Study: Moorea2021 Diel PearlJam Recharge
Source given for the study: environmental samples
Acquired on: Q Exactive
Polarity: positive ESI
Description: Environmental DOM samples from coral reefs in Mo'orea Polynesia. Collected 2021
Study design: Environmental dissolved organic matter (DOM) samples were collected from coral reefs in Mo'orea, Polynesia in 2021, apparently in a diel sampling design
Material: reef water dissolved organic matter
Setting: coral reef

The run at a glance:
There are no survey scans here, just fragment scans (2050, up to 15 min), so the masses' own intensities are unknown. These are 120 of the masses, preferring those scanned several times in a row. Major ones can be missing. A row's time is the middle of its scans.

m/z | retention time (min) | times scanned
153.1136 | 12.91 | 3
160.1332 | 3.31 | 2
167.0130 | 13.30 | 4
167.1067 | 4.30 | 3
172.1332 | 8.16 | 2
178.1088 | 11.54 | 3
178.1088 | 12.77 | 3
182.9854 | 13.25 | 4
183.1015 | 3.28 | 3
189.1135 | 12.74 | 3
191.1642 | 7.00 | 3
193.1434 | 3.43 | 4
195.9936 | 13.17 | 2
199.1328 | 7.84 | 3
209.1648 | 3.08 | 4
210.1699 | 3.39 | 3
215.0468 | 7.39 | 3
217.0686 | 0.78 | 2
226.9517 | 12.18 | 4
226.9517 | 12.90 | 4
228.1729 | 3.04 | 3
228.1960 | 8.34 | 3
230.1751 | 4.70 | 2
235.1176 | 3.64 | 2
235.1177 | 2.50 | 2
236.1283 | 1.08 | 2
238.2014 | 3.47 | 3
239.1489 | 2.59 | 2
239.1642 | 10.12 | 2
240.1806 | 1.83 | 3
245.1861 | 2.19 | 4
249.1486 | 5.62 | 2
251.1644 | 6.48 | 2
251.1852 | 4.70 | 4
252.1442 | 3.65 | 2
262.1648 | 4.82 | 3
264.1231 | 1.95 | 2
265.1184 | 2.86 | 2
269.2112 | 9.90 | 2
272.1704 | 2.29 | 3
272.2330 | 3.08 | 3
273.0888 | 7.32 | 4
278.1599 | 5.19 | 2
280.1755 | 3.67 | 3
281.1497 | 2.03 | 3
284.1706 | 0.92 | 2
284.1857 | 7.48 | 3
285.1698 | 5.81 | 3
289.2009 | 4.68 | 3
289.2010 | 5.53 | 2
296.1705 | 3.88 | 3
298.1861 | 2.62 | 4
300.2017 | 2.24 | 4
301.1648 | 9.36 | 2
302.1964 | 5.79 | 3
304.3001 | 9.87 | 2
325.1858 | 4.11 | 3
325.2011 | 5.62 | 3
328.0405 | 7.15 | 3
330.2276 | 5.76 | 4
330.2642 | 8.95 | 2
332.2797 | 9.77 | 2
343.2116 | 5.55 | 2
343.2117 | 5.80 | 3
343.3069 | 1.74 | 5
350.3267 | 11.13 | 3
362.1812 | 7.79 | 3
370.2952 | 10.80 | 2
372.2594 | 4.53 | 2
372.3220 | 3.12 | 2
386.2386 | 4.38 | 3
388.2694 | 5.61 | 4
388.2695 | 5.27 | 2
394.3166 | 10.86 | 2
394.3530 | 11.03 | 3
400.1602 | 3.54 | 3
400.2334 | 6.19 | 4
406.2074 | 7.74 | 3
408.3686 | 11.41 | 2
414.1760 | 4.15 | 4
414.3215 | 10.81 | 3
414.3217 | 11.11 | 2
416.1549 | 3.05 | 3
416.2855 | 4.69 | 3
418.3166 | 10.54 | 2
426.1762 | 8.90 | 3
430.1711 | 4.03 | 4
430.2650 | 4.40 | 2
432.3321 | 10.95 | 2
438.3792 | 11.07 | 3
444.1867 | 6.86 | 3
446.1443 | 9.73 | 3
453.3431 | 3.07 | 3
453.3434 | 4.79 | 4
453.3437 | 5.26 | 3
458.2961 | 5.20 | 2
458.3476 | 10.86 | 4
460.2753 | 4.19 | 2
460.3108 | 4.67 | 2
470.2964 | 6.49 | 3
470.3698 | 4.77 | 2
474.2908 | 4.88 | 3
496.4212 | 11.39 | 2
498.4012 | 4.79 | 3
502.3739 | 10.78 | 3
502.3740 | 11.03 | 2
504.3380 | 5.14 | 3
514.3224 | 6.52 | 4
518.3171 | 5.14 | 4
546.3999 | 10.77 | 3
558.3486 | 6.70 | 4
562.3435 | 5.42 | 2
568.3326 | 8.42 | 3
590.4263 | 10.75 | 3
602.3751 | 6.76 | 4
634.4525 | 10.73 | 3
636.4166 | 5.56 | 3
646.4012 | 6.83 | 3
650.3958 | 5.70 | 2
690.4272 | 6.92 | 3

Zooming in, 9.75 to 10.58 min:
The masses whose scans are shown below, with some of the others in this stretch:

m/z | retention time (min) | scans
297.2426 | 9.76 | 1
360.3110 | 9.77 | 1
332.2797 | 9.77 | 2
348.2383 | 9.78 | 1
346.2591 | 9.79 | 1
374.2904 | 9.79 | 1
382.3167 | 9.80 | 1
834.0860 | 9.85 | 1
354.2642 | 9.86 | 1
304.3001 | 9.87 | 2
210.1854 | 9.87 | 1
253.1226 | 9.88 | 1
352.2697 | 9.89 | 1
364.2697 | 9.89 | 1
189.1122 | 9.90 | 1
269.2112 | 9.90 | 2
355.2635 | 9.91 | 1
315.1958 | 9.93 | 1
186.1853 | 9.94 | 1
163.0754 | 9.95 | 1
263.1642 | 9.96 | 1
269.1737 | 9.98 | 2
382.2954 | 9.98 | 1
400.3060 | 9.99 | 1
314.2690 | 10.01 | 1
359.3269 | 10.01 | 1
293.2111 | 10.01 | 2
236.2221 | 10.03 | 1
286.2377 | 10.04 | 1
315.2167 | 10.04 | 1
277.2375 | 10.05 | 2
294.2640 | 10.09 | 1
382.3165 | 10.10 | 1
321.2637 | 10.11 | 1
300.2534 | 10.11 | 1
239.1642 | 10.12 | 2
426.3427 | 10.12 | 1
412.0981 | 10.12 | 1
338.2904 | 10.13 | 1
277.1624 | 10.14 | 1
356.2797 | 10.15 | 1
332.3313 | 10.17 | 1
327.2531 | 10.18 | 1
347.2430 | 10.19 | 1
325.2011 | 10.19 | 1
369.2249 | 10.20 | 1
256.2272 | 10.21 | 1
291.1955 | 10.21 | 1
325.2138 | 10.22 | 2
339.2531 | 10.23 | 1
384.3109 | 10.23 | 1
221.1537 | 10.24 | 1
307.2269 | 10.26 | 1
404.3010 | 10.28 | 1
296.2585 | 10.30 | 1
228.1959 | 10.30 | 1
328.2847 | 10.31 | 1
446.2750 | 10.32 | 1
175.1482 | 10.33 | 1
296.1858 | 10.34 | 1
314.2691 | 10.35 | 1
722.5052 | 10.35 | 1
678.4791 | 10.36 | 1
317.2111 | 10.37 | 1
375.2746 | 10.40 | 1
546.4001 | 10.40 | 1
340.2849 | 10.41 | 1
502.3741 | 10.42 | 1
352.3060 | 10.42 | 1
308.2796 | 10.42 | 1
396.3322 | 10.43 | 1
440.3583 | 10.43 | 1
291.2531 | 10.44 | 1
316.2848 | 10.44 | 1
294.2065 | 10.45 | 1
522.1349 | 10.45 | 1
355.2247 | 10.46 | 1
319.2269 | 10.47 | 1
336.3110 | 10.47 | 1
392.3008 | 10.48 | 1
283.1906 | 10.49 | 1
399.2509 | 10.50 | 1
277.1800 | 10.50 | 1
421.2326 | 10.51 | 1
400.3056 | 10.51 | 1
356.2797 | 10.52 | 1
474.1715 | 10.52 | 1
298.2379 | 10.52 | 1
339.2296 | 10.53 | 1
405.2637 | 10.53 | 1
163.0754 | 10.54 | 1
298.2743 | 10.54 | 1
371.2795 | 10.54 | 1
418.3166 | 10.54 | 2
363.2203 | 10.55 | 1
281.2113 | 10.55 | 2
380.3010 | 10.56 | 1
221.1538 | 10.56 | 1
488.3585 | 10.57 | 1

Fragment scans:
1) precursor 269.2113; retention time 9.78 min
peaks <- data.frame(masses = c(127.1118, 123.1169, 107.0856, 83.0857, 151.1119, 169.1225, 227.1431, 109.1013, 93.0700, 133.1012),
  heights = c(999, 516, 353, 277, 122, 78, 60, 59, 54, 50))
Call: The ion is C16H29O3+. (p = 0.98).
Annotated peaks:
m/z 169.1225 C10H17O2+ (C6H12O lost)
m/z 151.1119 C10H15O+ (C6H14O2 lost)
m/z 133.1012 C10H13+
m/z 127.1118 C8H15O+ (C8H14O2 lost)
m/z 123.1169 C9H15+ (C7H14O3 lost)
m/z 109.1013 C8H13+ (C8H16O3 lost)
m/z 107.0856 C8H11+ (C8H18O3 lost)
m/z 93.0700 C7H9+ (C9H20O3 lost)
m/z 83.0857 C6H11+ (C10H18O3 lost)

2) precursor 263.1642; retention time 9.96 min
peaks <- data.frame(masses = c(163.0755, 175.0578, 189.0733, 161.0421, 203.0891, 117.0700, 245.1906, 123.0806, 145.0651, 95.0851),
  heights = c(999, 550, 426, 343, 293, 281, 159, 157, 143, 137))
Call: The ion is C16H23O3+. (p = 1.00).
Annotated peaks:
m/z 163.0755 C10H11O2+ (C6H12O lost)
m/z 145.0651 C10H9O+ (C6H14O2 lost)
m/z 123.0806 C8H11O+ (C8H12O2 lost)
m/z 117.0700 C9H9+ (C7H14O3 lost)
m/z 95.0851 C7H11+ (C9H12O3 lost)

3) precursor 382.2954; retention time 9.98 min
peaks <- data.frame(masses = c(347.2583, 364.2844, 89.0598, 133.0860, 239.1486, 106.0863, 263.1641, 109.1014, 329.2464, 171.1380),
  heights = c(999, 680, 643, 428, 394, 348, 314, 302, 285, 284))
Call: The ion is C22H40NO4+. (p = 1.00).
Annotated peaks:
m/z 364.2844 C22H38NO3+ (H2O lost)
m/z 347.2583 C22H35O3+ (H2O + NH3 lost)
m/z 171.1380 C10H19O2+
m/z 109.1014 C8H13+

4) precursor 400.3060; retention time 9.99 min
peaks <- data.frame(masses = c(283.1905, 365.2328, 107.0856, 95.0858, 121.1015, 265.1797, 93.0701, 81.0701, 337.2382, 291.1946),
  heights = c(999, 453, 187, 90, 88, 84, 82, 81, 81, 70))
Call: The ion is C22H42NO5+. This ion alone may not settle the call. (p = 0.92).
Annotated peaks:
m/z 337.2382 C20H33O4+
m/z 283.1905 C16H27O4+ (C6H15NO lost)
m/z 121.1015 C9H13+
m/z 107.0856 C8H11+
m/z 95.0858 C7H11+
m/z 93.0701 C7H9+
m/z 81.0701 C6H9+

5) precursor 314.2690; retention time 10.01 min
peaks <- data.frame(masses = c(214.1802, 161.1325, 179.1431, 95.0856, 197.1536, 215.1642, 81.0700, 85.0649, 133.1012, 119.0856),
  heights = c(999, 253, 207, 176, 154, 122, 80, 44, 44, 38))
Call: The ion is C18H36NO3+. (p = 0.91).
Annotated peaks:
m/z 215.1642 C12H23O3+ (C6H13N lost)
m/z 214.1802 C12H24NO2+ (C6H12O lost)
m/z 197.1536 C12H21O2+ (C6H15NO lost)
m/z 161.1325 C12H17+
m/z 133.1012 C10H13+
m/z 95.0856 C7H11+
m/z 85.0649 C5H9O+
m/z 81.0700 C6H9+

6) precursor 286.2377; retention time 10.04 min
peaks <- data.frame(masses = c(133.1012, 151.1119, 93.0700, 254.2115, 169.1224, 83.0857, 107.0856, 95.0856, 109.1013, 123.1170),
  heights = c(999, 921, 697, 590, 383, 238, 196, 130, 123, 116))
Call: The ion is C16H32NO3+. (p = 1.00).
Annotated peaks:
m/z 254.2115 C15H28NO2+ (CH4O lost)
m/z 169.1224 C10H17O2+ (C6H15NO lost)
m/z 151.1119 C10H15O+
m/z 133.1012 C10H13+
m/z 123.1170 C9H15+ (C7H17NO3 lost)
m/z 109.1013 C8H13+ (C8H19NO3 lost)
m/z 107.0856 C8H11+
m/z 95.0856 C7H11+ (C9H21NO3 lost)
m/z 93.0700 C7H9+
m/z 83.0857 C6H11+

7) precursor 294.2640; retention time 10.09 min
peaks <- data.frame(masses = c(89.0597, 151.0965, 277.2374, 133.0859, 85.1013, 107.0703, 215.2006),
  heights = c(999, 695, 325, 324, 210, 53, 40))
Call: Likely formula C15H32O4 ([M+NH4]+, ion C15H36NO4+). (p = 0.99). Likely class: Organooxygen compounds.
Ranked candidates for C15H32O4 [M+NH4]+:
2-[2-(2-nonoxyethoxy)ethoxy]ethanol, CCCCCCCCCOCCOCCOCCO: 0.45
2-[2-[2-(7-methyloctoxy)ethoxy]ethoxy]ethanol, CC(C)CCCCCCOCCOCCOCCO: 0.04
not listed: 0.51
Annotated peaks:
m/z 277.2374 C15H33O4+ (NH3 lost)
m/z 151.0965 C6H15O4+ (C9H21N lost)
m/z 107.0703 C4H11O3+ (C11H25NO lost)
m/z 85.1013 C6H13+

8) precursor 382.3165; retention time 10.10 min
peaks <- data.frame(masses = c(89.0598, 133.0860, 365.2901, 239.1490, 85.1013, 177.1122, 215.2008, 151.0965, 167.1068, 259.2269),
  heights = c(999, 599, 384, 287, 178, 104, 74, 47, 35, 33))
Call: Likely formula C19H40O6 ([M+NH4]+, ion C19H44NO6+). (p = 1.00). Likely class: Organooxygen compounds.
Annotated peaks:
m/z 365.2901 C19H41O6+ (NH3 lost)
m/z 239.1490 C10H23O6+ (C9H21N lost)
m/z 177.1122 C8H17O4+
m/z 151.0965 C6H15O4+
m/z 133.0860 C6H13O3+
m/z 89.0598 C4H9O2+
m/z 85.1013 C6H13+

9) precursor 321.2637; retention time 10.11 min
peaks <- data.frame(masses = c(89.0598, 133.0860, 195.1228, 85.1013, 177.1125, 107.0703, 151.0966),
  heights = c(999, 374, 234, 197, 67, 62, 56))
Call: Likely formula C17H36O5 ([M+H]+, ion C17H37O5+). (p = 0.99). Likely class: Organooxygen compounds.
Ranked candidates for C17H36O5 [M+H]+:
2-[2-[2-(2-nonoxyethoxy)ethoxy]ethoxy]ethanol, CCCCCCCCCOCCOCCOCCOCCO: 0.49
2-[2-[2-[2-(7-methyloctoxy)ethoxy]ethoxy]ethoxy]ethanol, CC(C)CCCCCCOCCOCCOCCOCCO: 0.04
2-[2-[2-[2-(2-methyloctoxy)ethoxy]ethoxy]ethoxy]ethanol, CCCCCCC(C)COCCOCCOCCOCCO: 0.04
2-[2-[2-[2-(3-methyloctoxy)ethoxy]ethoxy]ethoxy]ethanol, CCCCCC(C)CCOCCOCCOCCOCCO: 0.04
2-[2-[2-[2-(6-methyloctoxy)ethoxy]ethoxy]ethoxy]ethanol, CCC(C)CCCCCOCCOCCOCCOCCO: 0.03
not listed: 0.36
Annotated peaks:
m/z 195.1228 C8H19O5+ (C9H18 lost)
m/z 151.0966 C6H15O4+ (C11H22O lost)
m/z 107.0703 C4H11O3+
m/z 85.1013 C6H13+

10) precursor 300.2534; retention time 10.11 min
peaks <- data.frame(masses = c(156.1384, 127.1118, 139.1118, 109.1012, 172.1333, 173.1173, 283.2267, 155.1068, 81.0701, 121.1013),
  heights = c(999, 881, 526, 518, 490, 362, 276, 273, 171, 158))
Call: The ion is C17H34NO3+. (p = 0.99).
Annotated peaks:
m/z 283.2267 C17H31O3+ (NH3 lost)
m/z 173.1173 C9H17O3+ (C8H17N lost)
m/z 172.1333 C9H18NO2+ (C8H16O lost)
m/z 156.1384 C9H18NO+ (C8H16O2 lost)
m/z 155.1068 C9H15O2+ (C8H19NO lost)
m/z 139.1118 C9H15O+ (C8H19NO2 lost)
m/z 127.1118 C8H15O+ (C9H19NO2 lost)
m/z 121.1013 C9H13+
m/z 109.1012 C8H13+ (C9H21NO3 lost)
m/z 81.0701 C6H9+

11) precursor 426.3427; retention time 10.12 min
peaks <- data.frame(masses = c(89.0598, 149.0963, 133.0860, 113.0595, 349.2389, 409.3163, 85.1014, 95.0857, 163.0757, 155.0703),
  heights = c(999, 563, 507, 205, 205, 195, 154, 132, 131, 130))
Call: Likely formula C21H44O7 ([M+NH4]+, ion C21H48NO7+). (p = 0.92). Likely class: Organooxygen compounds.
Ranked candidates for C21H44O7 [M+NH4]+:
CCCCCCCCCOCCOCCOCCOCCOCCOCCO: 0.41
not listed: 0.59
Annotated peaks:
m/z 409.3163 C21H45O7+ (NH3 lost)
m/z 163.0757 C10H11O2+
m/z 155.0703 C8H11O3+
m/z 149.0963 C10H13O+
m/z 133.0860 C6H13O3+
m/z 113.0595 C6H9O2+
m/z 95.0857 C7H11+
m/z 89.0598 C4H9O2+
m/z 85.1014 C6H13+

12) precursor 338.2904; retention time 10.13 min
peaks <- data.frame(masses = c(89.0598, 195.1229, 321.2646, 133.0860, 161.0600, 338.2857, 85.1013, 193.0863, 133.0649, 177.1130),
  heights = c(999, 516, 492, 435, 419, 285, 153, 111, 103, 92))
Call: Appears at about the same time as scan 9, and the two masses fit one molecule, C17H36O5, as [M+H]+ there and [M+NH4]+ here. That would make the ion C17H40NO5+.
Ranked candidates for C17H36O5 [M+NH4]+:
2-[2-[2-(2-nonoxyethoxy)ethoxy]ethoxy]ethanol, CCCCCCCCCOCCOCCOCCOCCO: 0.34
2-[2-[2-[2-(7-methyloctoxy)ethoxy]ethoxy]ethoxy]ethanol, CC(C)CCCCCCOCCOCCOCCOCCO: 0.06
not listed: 0.60
Annotated peaks:
m/z 321.2646 C17H37O5+ (NH3 lost)
m/z 195.1229 C8H19O5+ (C9H21N lost)
m/z 85.1013 C6H13+

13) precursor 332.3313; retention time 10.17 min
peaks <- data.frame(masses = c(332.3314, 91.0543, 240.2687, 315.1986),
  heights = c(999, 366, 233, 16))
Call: The ion is C23H42N+. (p = 1.00). Likely class: Benzene and substituted derivatives.
Annotated peaks:
m/z 332.3314 C23H42N+ (precursor)
m/z 240.2687 C16H34N+ (C7H8 lost)
m/z 91.0543 C7H7+

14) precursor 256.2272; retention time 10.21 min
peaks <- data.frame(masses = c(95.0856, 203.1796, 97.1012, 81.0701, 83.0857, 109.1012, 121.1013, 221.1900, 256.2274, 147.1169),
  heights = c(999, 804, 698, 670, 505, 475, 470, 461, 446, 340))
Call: The ion is C15H30NO2+. (p = 0.99).
Annotated peaks:
m/z 256.2274 C15H30NO2+ (precursor)
m/z 221.1900 C15H25O+ (H2O + NH3 lost)
m/z 203.1796 C15H23+ (2 H2O + NH3 lost)
m/z 121.1013 C9H13+
m/z 109.1012 C8H13+ (C7H17NO2 lost)
m/z 97.1012 C7H13+ (C8H17NO2 lost)
m/z 95.0856 C7H11+ (C8H19NO2 lost)
m/z 83.0857 C6H11+ (C9H19NO2 lost)
m/z 81.0701 C6H9+ (C9H21NO2 lost)

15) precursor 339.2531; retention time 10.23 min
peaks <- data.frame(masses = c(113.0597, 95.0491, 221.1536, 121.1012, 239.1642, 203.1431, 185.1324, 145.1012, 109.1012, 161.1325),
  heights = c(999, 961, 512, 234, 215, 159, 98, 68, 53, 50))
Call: Likely formula C20H34O4 ([M+H]+, ion C20H35O4+). (p = 0.88).
Annotated peaks:
m/z 239.1642 C14H23O3+ (C6H12O lost)
m/z 221.1536 C14H21O2+ (C6H14O2 lost)
m/z 185.1324 C14H17+
m/z 161.1325 C12H17+ (C8H18O4 lost)
m/z 145.1012 C11H13+
m/z 121.1012 C9H13+
m/z 113.0597 C6H9O2+
m/z 109.1012 C8H13+
m/z 95.0491 C6H7O+

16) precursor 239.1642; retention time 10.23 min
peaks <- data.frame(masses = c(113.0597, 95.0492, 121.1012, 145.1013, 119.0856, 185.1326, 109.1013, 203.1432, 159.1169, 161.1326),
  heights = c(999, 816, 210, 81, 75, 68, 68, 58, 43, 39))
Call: The ion is C14H23O3+. (p = 1.00).
Annotated peaks:
m/z 203.1432 C14H19O+ (2 H2O lost)
m/z 185.1326 C14H17+ (3 H2O lost)
m/z 159.1169 C12H15+
m/z 145.1013 C11H13+
m/z 121.1012 C9H13+ (C5H10O3 lost)
m/z 119.0856 C9H11+ (C5H12O3 lost)
m/z 113.0597 C6H9O2+ (C8H14O lost)
m/z 109.1013 C8H13+ (C6H10O3 lost)
m/z 95.0492 C6H7O+ (C8H16O2 lost)

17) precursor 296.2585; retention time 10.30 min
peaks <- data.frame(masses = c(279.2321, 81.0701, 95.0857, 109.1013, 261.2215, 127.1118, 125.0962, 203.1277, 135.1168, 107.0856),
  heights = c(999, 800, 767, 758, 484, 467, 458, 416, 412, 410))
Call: The ion is C18H34NO2+. (p = 1.00).
Annotated peaks:
m/z 279.2321 C18H31O2+ (NH3 lost)
m/z 261.2215 C18H29O+ (H2O + NH3 lost)
m/z 135.1168 C10H15+ (C8H19NO2 lost)
m/z 127.1118 C8H15O+ (C10H19NO lost)
m/z 125.0962 C8H13O+ (C10H21NO lost)
m/z 109.1013 C8H13+ (C10H21NO2 lost)
m/z 107.0856 C8H11+ (C10H23NO2 lost)
m/z 95.0857 C7H11+
m/z 81.0701 C6H9+

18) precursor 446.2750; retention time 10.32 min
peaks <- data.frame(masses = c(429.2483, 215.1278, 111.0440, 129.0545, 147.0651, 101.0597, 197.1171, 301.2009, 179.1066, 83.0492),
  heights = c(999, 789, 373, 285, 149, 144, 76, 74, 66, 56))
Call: The ion is C22H40NO8+. (p = 1.00).
Annotated peaks:
m/z 429.2483 C22H37O8+ (NH3 lost)
m/z 301.2009 C16H29O5+ (C6H11NO3 lost)
m/z 215.1278 C11H19O4+
m/z 197.1171 C11H17O3+
m/z 179.1066 C11H15O2+
m/z 147.0651 C6H11O4+
m/z 129.0545 C6H9O3+
m/z 111.0440 C6H7O2+
m/z 101.0597 C5H9O2+
m/z 83.0492 C5H7O+

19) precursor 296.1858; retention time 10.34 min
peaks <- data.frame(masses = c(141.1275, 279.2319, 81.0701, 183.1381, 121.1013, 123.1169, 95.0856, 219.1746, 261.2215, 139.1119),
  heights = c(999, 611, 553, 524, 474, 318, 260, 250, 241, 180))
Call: The ion is C16H26NO4+. (p = 0.98).
Ranked candidates for C16H22O4 [M+NH4]+:
10-oxo-10-phenoxydecanoic acid, O=C(O)CCCCCCCCC(=O)Oc1ccccc1: 0.27
bis(prop-1-ynyl) decanedioate, CC#COC(=O)CCCCCCCCC(=O)OC#CC: 0.06
not listed: 0.67
Annotated peaks:
m/z 219.1746 C15H23O+ (CH3NO3 lost)
m/z 183.1381 C11H19O2+ (C5H7NO2 lost)
m/z 141.1275 C9H17O+ (C7H9NO3 lost)
m/z 139.1119 C9H15O+ (C7H11NO3 lost)
m/z 123.1169 C9H15+ (C7H11NO4 lost)
m/z 121.1013 C9H13+ (C7H13NO4 lost)
m/z 95.0856 C7H11+
m/z 81.0701 C6H9+

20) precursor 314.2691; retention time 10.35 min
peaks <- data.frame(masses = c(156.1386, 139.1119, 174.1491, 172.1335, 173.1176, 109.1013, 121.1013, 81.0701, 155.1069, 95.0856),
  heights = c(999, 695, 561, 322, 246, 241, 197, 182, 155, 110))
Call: The ion is C18H36NO3+. (p = 1.00).
Annotated peaks:
m/z 174.1491 C9H20NO2+ (C9H16O lost)
m/z 173.1176 C9H17O3+ (C9H19N lost)
m/z 172.1335 C9H18NO2+ (C9H18O lost)
m/z 156.1386 C9H18NO+ (C9H18O2 lost)
m/z 155.1069 C9H15O2+ (C9H21NO lost)
m/z 139.1119 C9H15O+ (C9H21NO2 lost)
m/z 121.1013 C9H13+
m/z 109.1013 C8H13+
m/z 95.0856 C7H11+
m/z 81.0701 C6H9+

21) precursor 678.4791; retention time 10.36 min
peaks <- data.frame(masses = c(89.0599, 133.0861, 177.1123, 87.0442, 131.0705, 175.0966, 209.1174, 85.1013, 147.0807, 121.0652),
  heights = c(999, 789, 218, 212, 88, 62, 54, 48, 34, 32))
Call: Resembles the [M+NH4]+ spectrum of Nonoxynol-9 (CCCCCCCCCc1ccc(OCCOCCOCCOCCOCCOCCOCCOCCOCCO)cc1, m/z 634.4525); the precursor differs by +C2H4O. Likely C35H64O11, observed as [M+NH4]+. Treat the relationship as a lead only.
Annotated peaks:
m/z 209.1174 C12H17O3+
m/z 177.1123 C8H17O4+
m/z 175.0966 C8H15O4+
m/z 147.0807 C10H11O+
m/z 133.0861 C6H13O3+
m/z 131.0705 C6H11O3+
m/z 121.0652 C8H9O+
m/z 89.0599 C4H9O2+
m/z 87.0442 C4H7O2+
m/z 85.1013 C6H13+

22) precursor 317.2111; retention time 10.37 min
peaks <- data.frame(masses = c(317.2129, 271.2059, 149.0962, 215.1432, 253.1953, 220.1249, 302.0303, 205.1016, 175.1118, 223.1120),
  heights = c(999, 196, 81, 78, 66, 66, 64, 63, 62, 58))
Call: The ion is C20H29O3+. (p = 1.00).
Annotated peaks:
m/z 317.2129 C20H29O3+ (precursor)
m/z 271.2059 C19H27O+ (CH2O2 lost)
m/z 253.1953 C19H25+ (CH2O2 + H2O lost)
m/z 220.1249 C17H16+•
m/z 215.1432 C15H19O+ (C5H10O2 lost)
m/z 175.1118 C12H15O+ (C8H14O2 lost)
m/z 149.0962 C10H13O+ (C10H16O2 lost)

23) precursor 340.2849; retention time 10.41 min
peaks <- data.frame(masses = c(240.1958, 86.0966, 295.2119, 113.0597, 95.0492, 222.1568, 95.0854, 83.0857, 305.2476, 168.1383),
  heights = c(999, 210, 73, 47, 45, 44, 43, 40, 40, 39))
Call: The ion is C20H38NO3+. (p = 0.97).
Annotated peaks:
m/z 240.1958 C14H26NO2+ (C6H12O lost)
m/z 113.0597 C6H9O2+
m/z 95.0854 C7H11+
m/z 95.0492 C6H7O+
m/z 86.0966 C5H12N+

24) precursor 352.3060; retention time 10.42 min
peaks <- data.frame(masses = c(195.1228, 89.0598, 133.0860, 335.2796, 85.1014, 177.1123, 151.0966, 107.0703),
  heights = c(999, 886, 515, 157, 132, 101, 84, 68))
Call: Likely formula C18H38O5 ([M+NH4]+, ion C18H42NO5+). (p = 0.98). Likely class: Organooxygen compounds.
Ranked candidates for C18H38O5 [M+NH4]+:
2-[2-[2-(2-decoxyethoxy)ethoxy]ethoxy]ethanol, CCCCCCCCCCOCCOCCOCCOCCO: 0.37
2-[2-[2-[2-(8-methylnonoxy)ethoxy]ethoxy]ethoxy]ethanol, CC(C)CCCCCCCOCCOCCOCCOCCO: 0.05
not listed: 0.58
Annotated peaks:
m/z 335.2796 C18H39O5+ (NH3 lost)
m/z 195.1228 C8H19O5+ (C10H23N lost)
m/z 151.0966 C6H15O4+
m/z 107.0703 C4H11O3+
m/z 85.1014 C6H13+

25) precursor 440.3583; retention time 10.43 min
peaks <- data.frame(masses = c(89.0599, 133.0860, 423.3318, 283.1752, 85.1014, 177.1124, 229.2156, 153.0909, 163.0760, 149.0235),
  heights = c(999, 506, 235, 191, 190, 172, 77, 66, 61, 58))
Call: Likely formula C22H46O7 ([M+NH4]+, ion C22H50NO7+). (p = 0.96). Likely class: Organooxygen compounds.
Ranked candidates for C22H46O7 [M+NH4]+:
CCCCCCCCCCOCCOCCOCCOCCOCCOCCO: 0.45
CC(C)CCCCCCCOCCOCCOCCOCCOCCOCCO: 0.06
not listed: 0.49
Annotated peaks:
m/z 423.3318 C22H47O7+ (NH3 lost)
m/z 283.1752 C12H27O7+ (C10H23N lost)
m/z 229.2156 C14H29O2+
m/z 177.1124 C8H17O4+
m/z 163.0760 C10H11O2+
m/z 153.0909 C9H13O2+
m/z 133.0860 C6H13O3+
m/z 89.0599 C4H9O2+
m/z 85.1014 C6H13+

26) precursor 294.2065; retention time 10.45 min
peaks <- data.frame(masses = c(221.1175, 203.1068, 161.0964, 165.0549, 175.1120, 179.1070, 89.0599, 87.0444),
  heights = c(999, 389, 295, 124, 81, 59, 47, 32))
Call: The ion is C17H28NO3+. (p = 1.00).
Annotated peaks:
m/z 221.1175 C13H17O3+ (C4H11N lost)
m/z 179.1070 C11H15O2+ (C6H13NO lost)
m/z 175.1120 C12H15O+ (C5H13NO2 lost)
m/z 165.0549 C9H9O3+ (C8H19N lost)
m/z 161.0964 C11H13O+ (C6H15NO2 lost)

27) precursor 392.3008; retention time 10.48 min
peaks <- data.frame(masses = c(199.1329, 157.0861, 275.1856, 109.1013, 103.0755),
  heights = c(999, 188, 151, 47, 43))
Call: Likely formula C20H38O6 ([M+NH4]+, ion C20H42NO6+). (p = 0.87).
Annotated peaks:
m/z 275.1856 C14H27O5+ (C6H15NO lost)
m/z 199.1329 C11H19O3+
m/z 157.0861 C8H13O3+
m/z 109.1013 C8H13+
m/z 103.0755 C5H11O2+

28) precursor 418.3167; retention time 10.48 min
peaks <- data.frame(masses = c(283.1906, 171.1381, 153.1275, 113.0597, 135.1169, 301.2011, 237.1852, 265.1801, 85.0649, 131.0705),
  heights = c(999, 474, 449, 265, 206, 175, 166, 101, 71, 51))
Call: Ion formula probably C22H44NO6+. (p = 0.67).
Annotated peaks:
m/z 301.2011 C16H29O5+ (C6H15NO lost)
m/z 171.1381 C10H19O2+
m/z 153.1275 C10H17O+
m/z 135.1169 C10H15+
m/z 131.0705 C6H11O3+
m/z 113.0597 C6H9O2+
m/z 85.0649 C5H9O+

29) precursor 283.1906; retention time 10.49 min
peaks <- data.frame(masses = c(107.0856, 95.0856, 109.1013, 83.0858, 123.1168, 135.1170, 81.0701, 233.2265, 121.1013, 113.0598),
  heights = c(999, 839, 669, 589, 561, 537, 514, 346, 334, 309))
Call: The ion is C16H27O4+. A better scan would help confirm this. (p = 0.96).
Annotated peaks:
m/z 135.1170 C10H15+ (C6H12O4 lost)
m/z 123.1168 C9H15+ (C7H12O4 lost)
m/z 121.1013 C9H13+ (C7H14O4 lost)
m/z 113.0598 C6H9O2+ (C10H18O2 lost)
m/z 109.1013 C8H13+ (C8H14O4 lost)
m/z 107.0856 C8H11+ (C8H16O4 lost)
m/z 95.0856 C7H11+ (C9H16O4 lost)
m/z 83.0858 C6H11+
m/z 81.0701 C6H9+

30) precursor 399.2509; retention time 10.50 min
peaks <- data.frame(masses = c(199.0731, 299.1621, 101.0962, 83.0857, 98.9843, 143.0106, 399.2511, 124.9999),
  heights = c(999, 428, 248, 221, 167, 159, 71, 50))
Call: [M+H]+ of Tri(butoxyethyl)phosphate (C18H39O7P); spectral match. CCCCOCCOP(=O)(OCCOCCCC)OCCOCCCC. Compound class: Organic acids and derivatives / Organic phosphoric acids and derivatives.
Annotated peaks:
m/z 399.2511 C18H40O7P+ (precursor)
m/z 299.1621 C12H28O6P+ from *OP(=O)(OCCOCCCC)OCCOCCCC
m/z 199.0731 C6H16O5P+
m/z 143.0106 C2H8O5P+
m/z 124.9999 C2H6O4P+
m/z 101.0962 C6H13O+ from *CCOCCCC
m/z 98.9843 H4O4P+
m/z 83.0857 C6H11+

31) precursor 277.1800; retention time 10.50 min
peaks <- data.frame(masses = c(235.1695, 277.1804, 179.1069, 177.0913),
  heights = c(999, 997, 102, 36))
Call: The ion is C17H25O3+. (p = 0.99).
Annotated peaks:
m/z 277.1804 C17H25O3+ (precursor)
m/z 235.1695 C15H23O2+ (C2H2O lost)
m/z 179.1069 C11H15O2+ (C6H10O lost)

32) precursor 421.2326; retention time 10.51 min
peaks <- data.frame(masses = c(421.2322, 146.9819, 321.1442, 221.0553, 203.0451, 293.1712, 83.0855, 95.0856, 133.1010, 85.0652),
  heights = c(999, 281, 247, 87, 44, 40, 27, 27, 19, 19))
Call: Appears at about the same time as scan 30, and the two masses fit one molecule, C18H39O7P, as [M+H]+ there and [M+Na]+ here. The ion is then C18H39NaO7P+.
Ranked candidates for C18H39O7P [M+Na]+:
Tri(butoxyethyl)phosphate, CCCCOCCOP(=O)(OCCOCCCC)OCCOCCCC: 0.17
not listed: 0.83
Annotated peaks:
m/z 421.2322 C18H39NaO7P+ (precursor)
m/z 321.1442 C12H27NaO6P+ (C6H12O lost)
m/z 221.0553 C6H15NaO5P+
m/z 203.0451 C6H13NaO4P+
m/z 146.9819 C2H5NaO4P+
m/z 133.1010 C10H13+
m/z 95.0856 C7H11+
m/z 85.0652 C5H9O+
m/z 83.0855 C6H11+

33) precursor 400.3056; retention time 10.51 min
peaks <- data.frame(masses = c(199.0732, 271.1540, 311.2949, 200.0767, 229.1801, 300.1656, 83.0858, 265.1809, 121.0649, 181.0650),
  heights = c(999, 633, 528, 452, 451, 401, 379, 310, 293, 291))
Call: Likely formula C22H38O5 ([M+NH4]+, ion C22H42NO5+).

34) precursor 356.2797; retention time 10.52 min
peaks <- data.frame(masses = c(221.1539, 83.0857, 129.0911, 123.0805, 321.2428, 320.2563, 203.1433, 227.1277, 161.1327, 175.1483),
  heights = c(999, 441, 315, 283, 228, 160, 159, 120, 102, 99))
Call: Likely formula C20H34O4 ([M+NH4]+, ion C20H38NO4+). A better scan would help confirm this. (p = 0.72).
Annotated peaks:
m/z 321.2428 C20H33O3+ (H2O + NH3 lost)
m/z 227.1277 C12H19O4+ (C8H19N lost)
m/z 175.1483 C13H19+
m/z 161.1327 C12H17+
m/z 129.0911 C7H13O2+
m/z 123.0805 C8H11O+
m/z 83.0857 C6H11+

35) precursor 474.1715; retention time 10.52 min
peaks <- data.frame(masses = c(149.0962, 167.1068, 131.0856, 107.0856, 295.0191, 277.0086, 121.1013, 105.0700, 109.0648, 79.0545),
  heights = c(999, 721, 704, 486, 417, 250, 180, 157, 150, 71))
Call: Fragments with one fitting formula: 149.0962 C10H13O+, 131.0856 C10H11+, 121.1013 C9H13+, 109.0648 C7H9O+, 107.0856 C8H11+, 105.0700 C8H9+, 79.0545 C6H7+.

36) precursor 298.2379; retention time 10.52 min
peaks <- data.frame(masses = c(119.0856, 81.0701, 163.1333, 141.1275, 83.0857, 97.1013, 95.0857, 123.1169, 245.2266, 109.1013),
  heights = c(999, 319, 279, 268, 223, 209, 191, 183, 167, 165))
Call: Likely formula C17H28O3 ([M+NH4]+, ion C17H32NO3+). (p = 0.96).
Annotated peaks:
m/z 163.1333 C8H19O3+ (C9H13N lost)
m/z 141.1275 C9H17O+ (C8H15NO2 lost)
m/z 123.1169 C9H15+ (C8H17NO3 lost)
m/z 119.0856 C9H11+
m/z 109.1013 C8H13+ (C9H19NO3 lost)
m/z 97.1013 C7H13+
m/z 95.0857 C7H11+
m/z 83.0857 C6H11+
m/z 81.0701 C6H9+

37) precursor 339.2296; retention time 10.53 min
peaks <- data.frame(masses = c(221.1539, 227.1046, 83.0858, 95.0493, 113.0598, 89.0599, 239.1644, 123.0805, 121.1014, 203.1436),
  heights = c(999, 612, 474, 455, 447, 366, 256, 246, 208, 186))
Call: Ion formula probably C16H36O5P+. A better scan would help confirm this. (p = 0.86).
Annotated peaks:
m/z 227.1046 C8H20O5P+ (C8H16 lost)
m/z 221.1539 C14H21O2+
m/z 203.1436 C14H19O+
m/z 123.0805 C8H11O+
m/z 121.1014 C9H13+
m/z 113.0598 C6H9O2+
m/z 95.0493 C6H7O+
m/z 89.0599 C4H9O2+
m/z 83.0858 C6H11+

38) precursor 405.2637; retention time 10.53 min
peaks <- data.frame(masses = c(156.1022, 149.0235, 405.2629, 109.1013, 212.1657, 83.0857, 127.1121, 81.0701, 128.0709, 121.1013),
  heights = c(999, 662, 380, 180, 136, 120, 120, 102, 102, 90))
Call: Ion formula probably C24H37O5+. A better scan would help confirm this.

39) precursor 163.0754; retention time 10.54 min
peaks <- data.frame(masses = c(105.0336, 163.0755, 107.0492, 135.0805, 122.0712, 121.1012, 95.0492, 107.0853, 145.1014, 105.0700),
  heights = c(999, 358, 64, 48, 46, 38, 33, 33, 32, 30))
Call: The ion is C10H11O2+. (p = 1.00).
Ranked candidates for C10H10O2 [M+H]+:
Allyl benzoate, C=CCOC(=O)c1ccccc1: 0.26
Benzoylacetone, CC(=O)CC(=O)c1ccccc1: 0.10
cyclopropyl benzoate, O=C(OC1CC1)c1ccccc1: 0.06
not listed: 0.58
Annotated peaks:
m/z 163.0755 C10H11O2+ (precursor)
m/z 135.0805 C9H11O+ (CO lost)
m/z 107.0492 C7H7O+ (C3H4O lost)
m/z 105.0336 C7H5O+ (C3H6O lost)

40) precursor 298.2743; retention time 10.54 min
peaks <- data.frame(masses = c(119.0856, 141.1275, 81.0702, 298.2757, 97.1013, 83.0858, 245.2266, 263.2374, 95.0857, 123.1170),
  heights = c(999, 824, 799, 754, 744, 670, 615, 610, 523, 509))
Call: The ion is C18H36NO2+. (p = 1.00). Likely class: Fatty Acyls.
Annotated peaks:
m/z 298.2757 C18H36NO2+ (precursor)
m/z 263.2374 C18H31O+ (H2O + NH3 lost)
m/z 245.2266 C18H29+ (2 H2O + NH3 lost)
m/z 141.1275 C9H17O+ (C9H19NO lost)
m/z 123.1170 C9H15+ (C9H21NO2 lost)
m/z 119.0856 C9H11+
m/z 97.1013 C7H13+
m/z 95.0857 C7H11+
m/z 83.0858 C6H11+
m/z 81.0702 C6H9+

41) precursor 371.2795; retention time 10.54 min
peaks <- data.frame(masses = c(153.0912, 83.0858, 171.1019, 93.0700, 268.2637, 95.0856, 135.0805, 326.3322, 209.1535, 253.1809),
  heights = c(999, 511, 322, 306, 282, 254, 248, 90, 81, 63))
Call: Ion formula probably C21H39O5+. (p = 0.84).
Annotated peaks:
m/z 253.1809 C15H25O3+ (C6H14O2 lost)
m/z 209.1535 C13H21O2+ (C8H18O3 lost)
m/z 171.1019 C9H15O3+
m/z 153.0912 C9H13O2+
m/z 135.0805 C9H11O+
m/z 95.0856 C7H11+
m/z 93.0700 C7H9+
m/z 83.0858 C6H11+

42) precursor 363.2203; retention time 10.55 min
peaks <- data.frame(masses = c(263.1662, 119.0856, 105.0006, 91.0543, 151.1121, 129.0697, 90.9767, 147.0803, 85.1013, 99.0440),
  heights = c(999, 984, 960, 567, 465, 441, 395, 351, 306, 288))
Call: Likely formula C18H34O5S ([M+H]+, ion C18H35O5S+). A better scan would help confirm this. (p = 0.78).
Annotated peaks:
m/z 151.1121 C10H15O+
m/z 147.0803 C10H11O+
m/z 129.0697 C10H9+
m/z 119.0856 C9H11+
m/z 105.0006 C3H5O2S+
m/z 99.0440 C5H7O2+
m/z 91.0543 C7H7+
m/z 85.1013 C6H13+

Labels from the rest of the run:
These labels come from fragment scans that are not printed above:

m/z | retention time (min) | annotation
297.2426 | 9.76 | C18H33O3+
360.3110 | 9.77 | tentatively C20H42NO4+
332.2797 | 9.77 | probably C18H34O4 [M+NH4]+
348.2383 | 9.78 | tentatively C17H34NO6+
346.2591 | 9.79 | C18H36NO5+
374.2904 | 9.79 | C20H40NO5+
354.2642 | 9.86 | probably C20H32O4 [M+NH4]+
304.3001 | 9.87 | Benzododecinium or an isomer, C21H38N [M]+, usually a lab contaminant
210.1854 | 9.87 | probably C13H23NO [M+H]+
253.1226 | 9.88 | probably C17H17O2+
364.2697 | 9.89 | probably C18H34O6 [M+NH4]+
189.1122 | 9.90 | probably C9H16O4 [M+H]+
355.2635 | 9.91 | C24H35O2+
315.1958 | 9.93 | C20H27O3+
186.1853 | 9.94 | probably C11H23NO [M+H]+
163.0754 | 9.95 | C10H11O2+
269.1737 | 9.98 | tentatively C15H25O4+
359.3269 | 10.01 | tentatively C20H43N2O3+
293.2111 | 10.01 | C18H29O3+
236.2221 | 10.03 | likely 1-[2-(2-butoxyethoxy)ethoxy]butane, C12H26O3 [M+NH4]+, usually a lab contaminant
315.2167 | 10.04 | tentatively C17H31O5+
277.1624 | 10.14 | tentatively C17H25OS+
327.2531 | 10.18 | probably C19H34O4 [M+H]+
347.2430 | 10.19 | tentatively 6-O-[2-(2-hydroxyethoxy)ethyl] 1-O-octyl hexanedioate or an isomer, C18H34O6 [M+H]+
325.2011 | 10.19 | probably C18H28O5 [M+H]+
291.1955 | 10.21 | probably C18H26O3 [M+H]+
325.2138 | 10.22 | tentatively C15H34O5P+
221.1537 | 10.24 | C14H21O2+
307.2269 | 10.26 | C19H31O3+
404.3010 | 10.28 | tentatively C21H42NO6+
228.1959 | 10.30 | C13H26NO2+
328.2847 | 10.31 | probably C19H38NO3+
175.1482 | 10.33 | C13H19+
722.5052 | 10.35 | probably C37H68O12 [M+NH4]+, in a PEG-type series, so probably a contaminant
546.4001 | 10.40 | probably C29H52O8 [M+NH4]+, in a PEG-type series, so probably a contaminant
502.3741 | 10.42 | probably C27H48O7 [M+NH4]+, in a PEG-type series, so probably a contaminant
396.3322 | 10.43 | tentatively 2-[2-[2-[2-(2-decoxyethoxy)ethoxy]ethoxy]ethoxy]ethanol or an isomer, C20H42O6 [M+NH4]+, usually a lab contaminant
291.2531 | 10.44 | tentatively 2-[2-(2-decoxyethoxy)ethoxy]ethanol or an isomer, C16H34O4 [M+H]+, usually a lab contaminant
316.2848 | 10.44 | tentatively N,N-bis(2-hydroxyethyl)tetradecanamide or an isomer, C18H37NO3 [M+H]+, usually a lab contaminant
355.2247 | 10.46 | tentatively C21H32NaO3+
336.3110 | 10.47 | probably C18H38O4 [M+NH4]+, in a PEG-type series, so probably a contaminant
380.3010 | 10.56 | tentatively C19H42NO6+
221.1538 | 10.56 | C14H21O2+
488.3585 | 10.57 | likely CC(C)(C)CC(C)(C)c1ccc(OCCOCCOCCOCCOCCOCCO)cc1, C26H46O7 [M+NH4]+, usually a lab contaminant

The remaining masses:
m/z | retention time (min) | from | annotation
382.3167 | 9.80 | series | likely a PEG-type polymer or detergent, in a series 44.026 Da apart in neutral mass
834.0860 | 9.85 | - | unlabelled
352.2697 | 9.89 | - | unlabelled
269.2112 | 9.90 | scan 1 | C16H29O3+
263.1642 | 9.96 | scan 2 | C16H23O3+
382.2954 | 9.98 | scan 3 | C22H40NO4+
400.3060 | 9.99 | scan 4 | probably C22H42NO5+
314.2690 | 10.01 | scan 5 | C18H36NO3+
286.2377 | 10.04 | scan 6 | C16H32NO3+
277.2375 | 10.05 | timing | probably [M+H]+ of the molecule that gives 294.2640 (C15H32O4), in a PEG-type series, so probably a contaminant
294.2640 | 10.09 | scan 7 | probably C15H32O4 [M+NH4]+, in a PEG-type series, so probably a contaminant
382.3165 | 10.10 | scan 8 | probably C19H40O6 [M+NH4]+, in a PEG-type series, so probably a contaminant
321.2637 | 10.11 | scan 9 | probably C17H36O5 [M+H]+
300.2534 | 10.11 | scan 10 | C17H34NO3+
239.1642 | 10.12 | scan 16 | C14H23O3+
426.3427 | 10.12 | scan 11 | probably C21H44O7 [M+NH4]+, in a PEG-type series, so probably a contaminant
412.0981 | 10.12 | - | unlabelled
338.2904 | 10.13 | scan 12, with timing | probably [M+NH4]+ of the molecule that gives 321.2637 (C17H36O5)
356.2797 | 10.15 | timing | probably [M+NH4]+ of the molecule that gives 339.2531 (C20H34O4)
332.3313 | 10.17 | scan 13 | C23H42N+
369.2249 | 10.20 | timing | probably [M+Na]+ of the molecule that gives 347.2430 (C18H34O6)
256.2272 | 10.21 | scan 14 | C15H30NO2+
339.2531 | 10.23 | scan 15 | probably C20H34O4 [M+H]+
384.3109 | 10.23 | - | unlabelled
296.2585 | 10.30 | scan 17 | C18H34NO2+
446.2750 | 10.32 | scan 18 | C22H40NO8+
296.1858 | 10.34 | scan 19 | C16H26NO4+
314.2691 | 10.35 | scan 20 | C18H36NO3+
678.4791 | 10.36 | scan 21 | probably C35H64O11 [M+NH4]+, in a PEG-type series, so probably a contaminant
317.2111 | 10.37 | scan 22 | C20H29O3+
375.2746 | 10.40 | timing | probably [M+H]+ of the molecule that gives 392.3008 (C20H38O6)
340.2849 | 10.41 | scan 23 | C20H38NO3+
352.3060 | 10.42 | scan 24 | probably C18H38O5 [M+NH4]+
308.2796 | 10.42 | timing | probably [M+NH4]+ of the molecule that gives 291.2531 (tentatively 2-[2-(2-decoxyethoxy)ethoxy]ethanol or an isomer), usually a lab contaminant
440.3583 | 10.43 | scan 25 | probably C22H46O7 [M+NH4]+
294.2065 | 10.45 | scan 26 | C17H28NO3+
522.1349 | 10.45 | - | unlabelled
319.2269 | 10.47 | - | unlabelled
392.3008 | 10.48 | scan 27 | probably C20H38O6 [M+NH4]+
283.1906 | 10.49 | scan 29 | probably C16H27O4+
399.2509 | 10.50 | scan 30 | putatively Tri(butoxyethyl)phosphate, C18H39O7P [M+H]+, usually a lab contaminant
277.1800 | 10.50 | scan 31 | C17H25O3+
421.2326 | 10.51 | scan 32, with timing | probably [M+Na]+ of the molecule that gives 399.2509 (putatively Tri(butoxyethyl)phosphate), usually a lab contaminant
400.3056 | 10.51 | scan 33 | probably C22H38O5 [M+NH4]+
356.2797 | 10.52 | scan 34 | probably C20H34O4 [M+NH4]+
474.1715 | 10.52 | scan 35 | unlabelled
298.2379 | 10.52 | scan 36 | probably C17H28O3 [M+NH4]+
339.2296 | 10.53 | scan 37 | tentatively C16H36O5P+
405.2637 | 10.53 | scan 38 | tentatively C24H37O5+
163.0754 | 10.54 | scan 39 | C10H11O2+
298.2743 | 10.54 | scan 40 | C18H36NO2+
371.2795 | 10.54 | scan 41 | tentatively C21H39O5+
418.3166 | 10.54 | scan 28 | tentatively C22H44NO6+
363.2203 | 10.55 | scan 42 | probably C18H34O5S [M+H]+
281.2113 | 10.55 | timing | probably [M+H]+ of the molecule that gives 298.2379 (C17H28O3)

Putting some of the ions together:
- At 10.09 min, 2 masses probably come from one molecule, C15H32O4, in a PEG-type series, so probably a contaminant: 294.2640 [M+NH4]+ and 277.2375 [M+H]+.
- At 10.11 min, 2 masses probably come from one molecule, C17H36O5: 321.2637 [M+H]+ and 338.2904 [M+NH4]+.
- At 10.19 min, 2 masses probably come from one molecule, tentatively 6-O-[2-(2-hydroxyethoxy)ethyl] 1-O-octyl hexanedioate or an isomer (C18H34O6): 347.2430 [M+H]+ and 369.2249 [M+Na]+.
- At 10.23 min, 2 masses probably come from one molecule, C20H34O4: 339.2531 [M+H]+ and 356.2797 [M+NH4]+.
- At 10.44 min, 2 masses probably come from one molecule, tentatively 2-[2-(2-decoxyethoxy)ethoxy]ethanol or an isomer (C16H34O4), usually a lab contaminant: 291.2531 [M+H]+ and 308.2796 [M+NH4]+.
- At 10.48 min, 2 masses probably come from one molecule, C20H38O6: 392.3008 [M+NH4]+ and 375.2746 [M+H]+.
- At 10.50 min, 2 masses probably come from one molecule, putatively Tri(butoxyethyl)phosphate (C18H39O7P), usually a lab contaminant: 399.2509 [M+H]+ and 421.2326 [M+Na]+.
- At 10.52 min, 2 masses probably come from one molecule, C17H28O3: 298.2379 [M+NH4]+ and 281.2113 [M+H]+.